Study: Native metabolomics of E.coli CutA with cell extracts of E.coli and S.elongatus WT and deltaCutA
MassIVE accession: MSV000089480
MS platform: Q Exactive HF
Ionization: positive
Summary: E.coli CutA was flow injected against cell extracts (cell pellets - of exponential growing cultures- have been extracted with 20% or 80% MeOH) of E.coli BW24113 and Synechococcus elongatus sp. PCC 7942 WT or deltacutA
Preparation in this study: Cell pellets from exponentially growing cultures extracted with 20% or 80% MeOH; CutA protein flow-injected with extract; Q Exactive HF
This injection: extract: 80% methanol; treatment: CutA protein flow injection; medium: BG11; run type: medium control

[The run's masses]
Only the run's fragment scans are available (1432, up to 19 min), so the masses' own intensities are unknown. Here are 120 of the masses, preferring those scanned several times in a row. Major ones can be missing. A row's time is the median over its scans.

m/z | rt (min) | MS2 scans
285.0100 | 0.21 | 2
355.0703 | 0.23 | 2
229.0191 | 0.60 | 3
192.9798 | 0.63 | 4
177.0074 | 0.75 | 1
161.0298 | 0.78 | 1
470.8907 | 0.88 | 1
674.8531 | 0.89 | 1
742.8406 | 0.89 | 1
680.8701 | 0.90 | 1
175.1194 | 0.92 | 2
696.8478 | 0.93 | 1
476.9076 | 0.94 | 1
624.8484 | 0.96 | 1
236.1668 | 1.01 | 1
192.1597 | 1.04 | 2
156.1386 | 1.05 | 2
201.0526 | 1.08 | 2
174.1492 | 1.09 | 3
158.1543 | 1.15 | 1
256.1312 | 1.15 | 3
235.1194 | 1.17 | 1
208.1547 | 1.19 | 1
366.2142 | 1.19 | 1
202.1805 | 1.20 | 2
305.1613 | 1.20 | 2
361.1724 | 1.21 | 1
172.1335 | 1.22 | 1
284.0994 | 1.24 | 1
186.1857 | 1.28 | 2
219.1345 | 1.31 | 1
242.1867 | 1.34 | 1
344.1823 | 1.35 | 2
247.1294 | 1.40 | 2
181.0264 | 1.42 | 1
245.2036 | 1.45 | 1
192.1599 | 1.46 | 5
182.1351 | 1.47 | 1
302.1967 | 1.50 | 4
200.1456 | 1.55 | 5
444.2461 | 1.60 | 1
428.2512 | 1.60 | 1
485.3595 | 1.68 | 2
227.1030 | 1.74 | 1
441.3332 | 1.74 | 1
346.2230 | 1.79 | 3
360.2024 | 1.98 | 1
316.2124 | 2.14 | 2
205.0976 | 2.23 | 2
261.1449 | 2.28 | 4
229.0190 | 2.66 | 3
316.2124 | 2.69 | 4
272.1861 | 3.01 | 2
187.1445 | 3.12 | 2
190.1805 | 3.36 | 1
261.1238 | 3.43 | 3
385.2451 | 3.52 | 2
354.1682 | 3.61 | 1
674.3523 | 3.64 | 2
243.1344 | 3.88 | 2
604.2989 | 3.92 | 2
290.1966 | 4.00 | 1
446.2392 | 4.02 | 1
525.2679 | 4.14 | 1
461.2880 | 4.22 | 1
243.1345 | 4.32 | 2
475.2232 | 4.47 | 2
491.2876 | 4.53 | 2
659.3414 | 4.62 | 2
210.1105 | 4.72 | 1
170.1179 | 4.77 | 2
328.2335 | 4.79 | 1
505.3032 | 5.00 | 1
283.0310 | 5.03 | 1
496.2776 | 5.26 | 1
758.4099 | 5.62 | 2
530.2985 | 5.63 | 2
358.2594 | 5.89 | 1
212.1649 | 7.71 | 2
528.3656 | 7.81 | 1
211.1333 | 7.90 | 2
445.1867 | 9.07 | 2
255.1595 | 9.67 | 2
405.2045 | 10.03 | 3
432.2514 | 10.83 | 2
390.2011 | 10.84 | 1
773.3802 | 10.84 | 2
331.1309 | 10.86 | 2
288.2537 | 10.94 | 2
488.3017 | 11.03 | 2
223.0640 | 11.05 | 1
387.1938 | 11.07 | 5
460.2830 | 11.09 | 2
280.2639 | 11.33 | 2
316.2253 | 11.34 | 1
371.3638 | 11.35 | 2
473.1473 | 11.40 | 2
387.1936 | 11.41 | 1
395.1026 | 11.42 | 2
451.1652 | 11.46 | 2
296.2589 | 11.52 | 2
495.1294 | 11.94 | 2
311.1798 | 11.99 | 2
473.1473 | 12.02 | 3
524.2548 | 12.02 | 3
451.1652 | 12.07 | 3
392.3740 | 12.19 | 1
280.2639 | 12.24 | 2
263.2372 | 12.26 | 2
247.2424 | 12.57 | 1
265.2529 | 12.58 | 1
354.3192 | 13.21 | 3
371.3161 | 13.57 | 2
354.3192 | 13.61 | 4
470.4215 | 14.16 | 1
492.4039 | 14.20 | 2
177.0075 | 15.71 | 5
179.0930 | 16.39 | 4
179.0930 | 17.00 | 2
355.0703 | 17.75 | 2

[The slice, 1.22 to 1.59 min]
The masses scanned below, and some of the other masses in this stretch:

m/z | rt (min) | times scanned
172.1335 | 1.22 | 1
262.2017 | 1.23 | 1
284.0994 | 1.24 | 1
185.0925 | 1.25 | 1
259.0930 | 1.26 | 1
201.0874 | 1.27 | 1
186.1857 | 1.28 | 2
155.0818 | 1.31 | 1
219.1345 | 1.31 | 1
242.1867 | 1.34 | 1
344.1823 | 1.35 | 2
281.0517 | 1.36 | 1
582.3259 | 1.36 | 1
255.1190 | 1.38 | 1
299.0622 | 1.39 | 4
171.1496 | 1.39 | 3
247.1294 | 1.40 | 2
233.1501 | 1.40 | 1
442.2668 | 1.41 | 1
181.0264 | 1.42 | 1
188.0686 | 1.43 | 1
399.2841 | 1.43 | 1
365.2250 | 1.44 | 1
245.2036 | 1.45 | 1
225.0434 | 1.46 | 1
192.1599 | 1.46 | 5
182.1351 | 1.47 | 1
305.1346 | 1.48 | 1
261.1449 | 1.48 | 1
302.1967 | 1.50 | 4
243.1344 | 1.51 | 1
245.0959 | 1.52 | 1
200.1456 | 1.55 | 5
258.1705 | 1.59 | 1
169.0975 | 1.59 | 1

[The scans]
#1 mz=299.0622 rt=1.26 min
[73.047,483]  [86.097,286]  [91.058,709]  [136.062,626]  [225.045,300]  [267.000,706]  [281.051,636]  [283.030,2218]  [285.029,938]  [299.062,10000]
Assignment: Reads as metal adduct ion. Confidence 0.52.

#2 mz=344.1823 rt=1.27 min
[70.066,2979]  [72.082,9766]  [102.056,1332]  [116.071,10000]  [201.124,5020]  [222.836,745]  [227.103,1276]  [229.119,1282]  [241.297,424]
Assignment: Ion C15H26N3O6+, likely [M+H]+ of C15H25N3O6; structure open. Confidence 1.00. Class: Carboxylic acids and derivatives.
Peak formulas, by exact mass: 229.119 C10H17N2O4+ | 227.103 C10H15N2O4+ | 201.124 C9H17N2O3+ | 116.071 C5H10NO2+ | 102.056 C4H8NO2+ | 72.082 C4H10N+ | 70.066 C4H8N+
Structure candidates for C15H25N3O6 [M+H]+, most likely first: Val-Glu-Pro, CC(C)C(N)C(=O)NC(CCC(=O)O)C(=O)N1CCCC1C(=O)O: 0.38 | Glu-Val-Pro, CC(C)C(NC(=O)C(N)CCC(=O)O)C(=O)N1CCCC1C(=O)O: 0.11 | not listed: 0.51

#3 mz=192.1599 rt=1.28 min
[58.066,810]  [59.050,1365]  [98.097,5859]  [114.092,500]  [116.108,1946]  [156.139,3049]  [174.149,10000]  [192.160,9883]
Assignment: [M+H]+ of Triisopropanolamine (C9H21NO3); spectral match. CC(O)CN(CC(C)O)CC(C)O.
Peak formulas, by exact mass: 192.160 C9H22NO3+ (precursor) | 174.149 C9H20NO2+ | 156.139 C9H18NO+ | 116.108 C6H14NO+ | 114.092 C6H12NO+ | 98.097 C6H12N+ | 59.050 C3H7O+

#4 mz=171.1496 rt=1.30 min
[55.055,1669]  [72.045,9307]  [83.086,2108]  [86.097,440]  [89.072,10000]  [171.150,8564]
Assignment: Ion C9H19N2O+, likely [M+H]+ of C9H18N2O; structure open. Confidence 0.90.
Peak formulas, by exact mass: 171.150 C9H19N2O+ (precursor) | 89.072 C3H9N2O+ | 86.097 C5H12N+ | 83.086 C6H11+ | 72.045 C3H6NO+ | 55.055 C4H7+
Structure candidates for C9H18N2O [M+H]+, most likely first: 3-Cyclohexyl-1,1-dimethylurea, CN(C)C(=O)NC1CCCCC1: 0.28 | not listed: 0.72

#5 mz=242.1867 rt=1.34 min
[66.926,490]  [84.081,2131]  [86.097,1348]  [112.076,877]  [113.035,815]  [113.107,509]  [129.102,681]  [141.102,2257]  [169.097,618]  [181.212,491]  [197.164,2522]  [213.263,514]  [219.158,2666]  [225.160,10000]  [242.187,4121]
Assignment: Ion C12H24N3O2+, likely [M+H]+ of C12H23N3O2; structure open. Confidence 0.72.
Peak formulas, by exact mass: 242.187 C12H24N3O2+ (precursor) | 225.160 C12H21N2O2+ | 169.097 C8H13N2O2+ | 141.102 C7H13N2O+ | 129.102 C6H13N2O+ | 113.107 C6H13N2+ | 113.035 C4H5N2O2+ | 112.076 C6H10NO+ | 86.097 C5H12N+ | 84.081 C5H10N+
Structure candidates for C12H23N3O2 [M+H]+, most likely first: 3-(4-aminobutyl)-6-(2-methylpropyl)piperazine-2,5-dione, CC(C)CC1NC(=O)C(CCCCN)NC1=O: 0.40 | 3-(4-aminobutyl)-6-[(2S)-butan-2-yl]piperazine-2,5-dione, CCC(C)C1NC(=O)C(CCCCN)NC1=O (in silico): 0.10 | not listed: 0.50

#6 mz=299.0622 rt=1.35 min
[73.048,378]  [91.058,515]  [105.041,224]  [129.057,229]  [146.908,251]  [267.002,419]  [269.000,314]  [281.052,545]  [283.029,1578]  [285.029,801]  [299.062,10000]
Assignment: Reads as metal adduct ion. Confidence 0.52.

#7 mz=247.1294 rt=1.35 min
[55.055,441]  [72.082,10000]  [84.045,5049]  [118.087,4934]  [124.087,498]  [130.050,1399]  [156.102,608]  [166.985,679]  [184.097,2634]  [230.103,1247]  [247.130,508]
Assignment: [M+H]+ of C10H18N2O5, probably gamma-glutamylvaline, CC(C)C(NC(=O)CCC(N)C(=O)O)C(=O)O. Confidence 0.71. Class: Carboxylic acids and derivatives.
Peak formulas, by exact mass: 247.130 C10H19N2O5+ (precursor) | 230.103 C10H16NO5+ | 184.097 C9H14NO3+ | 156.102 C8H14NO2+ | 130.050 C5H8NO3+ (piece *C(=O)CCC(N)C(=O)O) | 118.087 C5H12NO2+ (piece *NC(C(=O)O)C(C)C) | 84.045 C4H6NO+ | 72.082 C4H10N+ valine immonium | 55.055 C4H7+
Structure candidates for C10H18N2O5 [M+H]+, most likely first: gamma-glutamylvaline, CC(C)C(NC(=O)CCC(N)C(=O)O)C(=O)O: 0.71 | 2-amino-5-[[(1S)-1-carboxybutyl]amino]-5-oxopentanoic acid, CCCC(NC(=O)CCC(N)C(=O)O)C(=O)O: 0.04 | not listed: 0.25

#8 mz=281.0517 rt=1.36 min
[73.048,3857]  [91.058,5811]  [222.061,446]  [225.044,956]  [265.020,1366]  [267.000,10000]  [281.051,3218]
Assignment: Reads as siloxane background ion. Confidence 0.95.

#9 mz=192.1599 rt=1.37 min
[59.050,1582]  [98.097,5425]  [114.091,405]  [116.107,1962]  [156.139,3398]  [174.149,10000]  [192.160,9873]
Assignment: [M+H]+, C9H21NO3, CC(O)CN(CC(C)O)CC(C)O, Triisopropanolamine [level 2].
Peak formulas, by exact mass: 192.160 C9H22NO3+ (precursor) | 174.149 C9H20NO2+ | 156.139 C9H18NO+ | 116.107 C6H14NO+ | 114.091 C6H12NO+ | 98.097 C6H12N+ | 59.050 C3H7O+

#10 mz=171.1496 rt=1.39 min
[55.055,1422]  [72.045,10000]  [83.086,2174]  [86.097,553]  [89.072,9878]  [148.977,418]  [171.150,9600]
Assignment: Ion C9H19N2O+, likely [M+H]+ of C9H18N2O; structure open. Confidence 0.90.
Peak formulas, by exact mass: 171.150 C9H19N2O+ (precursor) | 89.072 C3H9N2O+ | 86.097 C5H12N+ | 83.086 C6H11+ | 72.045 C3H6NO+ | 55.055 C4H7+
Structure candidates for C9H18N2O [M+H]+, most likely first: 3-Cyclohexyl-1,1-dimethylurea, CN(C)C(=O)NC1CCCCC1: 0.28 | not listed: 0.72

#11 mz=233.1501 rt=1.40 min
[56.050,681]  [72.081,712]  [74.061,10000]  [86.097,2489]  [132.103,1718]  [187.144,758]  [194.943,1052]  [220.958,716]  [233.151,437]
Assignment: Ion C10H21N2O4+, likely [M+H]+ of C10H20N2O4; structure open. Confidence 0.97. Class: Carboxylic acids and derivatives.
Peak formulas, by exact mass: 233.151 C10H21N2O4+ (precursor) | 187.144 C9H19N2O2+ | 132.103 C6H14NO2+ | 86.097 C5H12N+ | 74.061 C3H8NO+ | 72.081 C4H10N+ | 56.050 C3H6N+

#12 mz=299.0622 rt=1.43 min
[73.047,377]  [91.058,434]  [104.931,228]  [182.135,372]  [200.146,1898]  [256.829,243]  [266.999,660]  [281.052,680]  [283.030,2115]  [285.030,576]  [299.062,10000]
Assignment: Reads as metal adduct ion. Confidence 0.52.

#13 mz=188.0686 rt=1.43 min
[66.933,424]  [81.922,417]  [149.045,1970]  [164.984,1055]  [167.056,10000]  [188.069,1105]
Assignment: Reads as siloxane background ion. Confidence 0.95.

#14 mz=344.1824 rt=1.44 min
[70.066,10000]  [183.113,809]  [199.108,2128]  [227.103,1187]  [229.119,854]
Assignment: [M+H]+ of C15H25N3O6; probably Pro-Glu-Val, CC(C)C(NC(=O)C(CCC(=O)O)NC(=O)C1CCCN1)C(=O)O or a near isomer. Confidence 0.77. Class: Carboxylic acids and derivatives.
Peak formulas, by exact mass: 229.119 C10H17N2O4+ | 227.103 C10H15N2O4+ | 199.108 C9H15N2O3+ | 183.113 C9H15N2O2+ | 70.066 C4H8N+

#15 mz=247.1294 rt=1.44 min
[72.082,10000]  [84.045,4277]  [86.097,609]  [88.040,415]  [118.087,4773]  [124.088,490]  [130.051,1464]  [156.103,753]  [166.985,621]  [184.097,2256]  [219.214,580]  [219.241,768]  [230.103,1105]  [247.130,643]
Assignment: Tentatively gamma-glutamylvaline, CC(C)C(NC(=O)CCC(N)C(=O)O)C(=O)O (C10H18N2O5, [M+H]+). Confidence 0.70. Class: Carboxylic acids and derivatives.
Peak formulas, by exact mass: 247.130 C10H19N2O5+ (precursor) | 230.103 C10H16NO5+ | 184.097 C9H14NO3+ | 156.103 C8H14NO2+ | 130.051 C5H8NO3+ | 118.087 C5H12NO2+ | 88.040 C3H6NO2+ | 86.097 C5H12N+ | 84.045 C4H6NO+ | 72.082 C4H10N+
Structure candidates for C10H18N2O5 [M+H]+, most likely first: gamma-glutamylvaline, CC(C)C(NC(=O)CCC(N)C(=O)O)C(=O)O: 0.70 | 2-amino-5-[[(1S)-1-carboxybutyl]amino]-5-oxopentanoic acid, CCCC(NC(=O)CCC(N)C(=O)O)C(=O)O: 0.04 | not listed: 0.26

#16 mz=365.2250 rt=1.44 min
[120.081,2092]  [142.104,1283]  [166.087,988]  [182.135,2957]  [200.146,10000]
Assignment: Fragments with one fitting formula: 166.087 C9H12NO2+, 120.081 C8H10N+. Often a marker: 120.081 (phenylalanine immonium); isomers are possible.

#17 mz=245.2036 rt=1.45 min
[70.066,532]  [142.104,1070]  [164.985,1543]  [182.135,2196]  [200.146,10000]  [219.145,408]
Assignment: Neutral losses: C2H7N to 200.146. Fragments with one fitting formula: 70.066 C4H8N+.

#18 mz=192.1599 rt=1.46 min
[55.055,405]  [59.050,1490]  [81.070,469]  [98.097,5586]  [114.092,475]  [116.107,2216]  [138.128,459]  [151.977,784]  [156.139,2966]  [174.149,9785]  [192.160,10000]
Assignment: [M+H]+, C9H21NO3, CC(O)CN(CC(C)O)CC(C)O, Triisopropanolamine [level 2].
Peak formulas, by exact mass: 192.160 C9H22NO3+ (precursor) | 174.149 C9H20NO2+ | 156.139 C9H18NO+ | 138.128 C9H16N+ | 116.107 C6H14NO+ | 114.092 C6H12NO+ | 98.097 C6H12N+ | 81.070 C6H9+ | 59.050 C3H7O+

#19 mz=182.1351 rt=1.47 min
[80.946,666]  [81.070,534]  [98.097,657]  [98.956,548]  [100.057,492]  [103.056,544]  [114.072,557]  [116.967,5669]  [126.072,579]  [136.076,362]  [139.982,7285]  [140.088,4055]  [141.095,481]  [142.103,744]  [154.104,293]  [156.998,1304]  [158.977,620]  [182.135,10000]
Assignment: Neutral losses: C3H6 to 140.088.

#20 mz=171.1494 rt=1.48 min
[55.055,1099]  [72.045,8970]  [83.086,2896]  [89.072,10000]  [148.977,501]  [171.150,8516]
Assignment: Ion C9H19N2O+, likely [M+H]+ of C9H18N2O; structure open. Confidence 0.91.
Peak formulas, by exact mass: 171.150 C9H19N2O+ (precursor) | 89.072 C3H9N2O+ | 83.086 C6H11+ | 72.045 C3H6NO+ | 55.055 C4H7+
Structure candidates for C9H18N2O [M+H]+, most likely first: 3-Cyclohexyl-1,1-dimethylurea, CN(C)C(=O)NC1CCCCC1: 0.28 | not listed: 0.72

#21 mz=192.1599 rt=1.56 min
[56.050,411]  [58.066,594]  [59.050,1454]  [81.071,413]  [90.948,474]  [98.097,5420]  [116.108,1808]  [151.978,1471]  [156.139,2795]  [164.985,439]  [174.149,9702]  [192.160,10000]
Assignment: Putatively Triisopropanolamine (C9H21NO3, [M+H]+): CC(O)CN(CC(C)O)CC(C)O.
Peak formulas, by exact mass: 192.160 C9H22NO3+ (precursor) | 174.149 C9H20NO2+ | 156.139 C9H18NO+ | 116.108 C6H14NO+ | 98.097 C6H12N+ | 81.071 C6H9+ | 59.050 C3H7O+

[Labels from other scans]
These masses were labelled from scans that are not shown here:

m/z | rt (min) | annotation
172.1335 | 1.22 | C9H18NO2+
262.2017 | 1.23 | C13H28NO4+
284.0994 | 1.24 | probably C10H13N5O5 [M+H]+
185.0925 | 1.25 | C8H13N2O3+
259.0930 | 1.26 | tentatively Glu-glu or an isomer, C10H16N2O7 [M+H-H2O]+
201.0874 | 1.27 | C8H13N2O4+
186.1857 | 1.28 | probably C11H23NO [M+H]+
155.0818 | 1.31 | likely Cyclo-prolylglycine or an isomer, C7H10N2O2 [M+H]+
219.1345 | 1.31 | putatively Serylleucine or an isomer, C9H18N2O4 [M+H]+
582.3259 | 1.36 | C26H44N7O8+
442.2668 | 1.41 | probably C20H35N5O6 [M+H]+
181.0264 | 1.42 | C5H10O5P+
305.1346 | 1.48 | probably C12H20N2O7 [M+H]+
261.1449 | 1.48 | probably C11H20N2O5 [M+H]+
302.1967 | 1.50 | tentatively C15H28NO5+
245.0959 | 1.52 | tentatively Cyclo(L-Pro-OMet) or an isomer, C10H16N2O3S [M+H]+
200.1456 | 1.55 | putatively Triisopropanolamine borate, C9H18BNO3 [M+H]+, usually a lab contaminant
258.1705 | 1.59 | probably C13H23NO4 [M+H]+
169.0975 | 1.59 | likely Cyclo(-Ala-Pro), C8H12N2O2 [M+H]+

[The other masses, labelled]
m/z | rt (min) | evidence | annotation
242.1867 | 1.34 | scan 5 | probably C12H23N3O2 [M+H]+
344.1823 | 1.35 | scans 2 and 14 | likely Pro-Glu-Val or an isomer, C15H25N3O6 [M+H]+
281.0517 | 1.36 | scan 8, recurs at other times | probably a siloxane background ion (perhaps background, or a peak's tail)
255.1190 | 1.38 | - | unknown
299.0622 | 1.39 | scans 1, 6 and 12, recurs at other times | probably a metal adduct ion (perhaps background, or a peak's tail)
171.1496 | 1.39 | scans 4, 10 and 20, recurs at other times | probably C9H18N2O [M+H]+ (perhaps background, or a peak's tail)
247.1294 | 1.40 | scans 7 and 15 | likely gamma-glutamylvaline, C10H18N2O5 [M+H]+
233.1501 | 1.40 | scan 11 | probably C10H20N2O4 [M+H]+
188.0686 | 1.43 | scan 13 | probably a siloxane background ion
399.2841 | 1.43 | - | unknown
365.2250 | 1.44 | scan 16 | unknown
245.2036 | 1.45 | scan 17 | unknown
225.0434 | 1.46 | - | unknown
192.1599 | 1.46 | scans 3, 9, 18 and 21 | putatively Triisopropanolamine, C9H21NO3 [M+H]+, usually a lab contaminant
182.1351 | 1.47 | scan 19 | unknown
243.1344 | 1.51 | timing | probably [M+H-H2O]+ of the molecule that gives 261.1449 (C11H20N2O5)

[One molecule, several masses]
- At 1.48 min, 2 masses probably come from one molecule, C11H20N2O5: 261.1449 [M+H]+ and 243.1344 [M+H-H2O]+.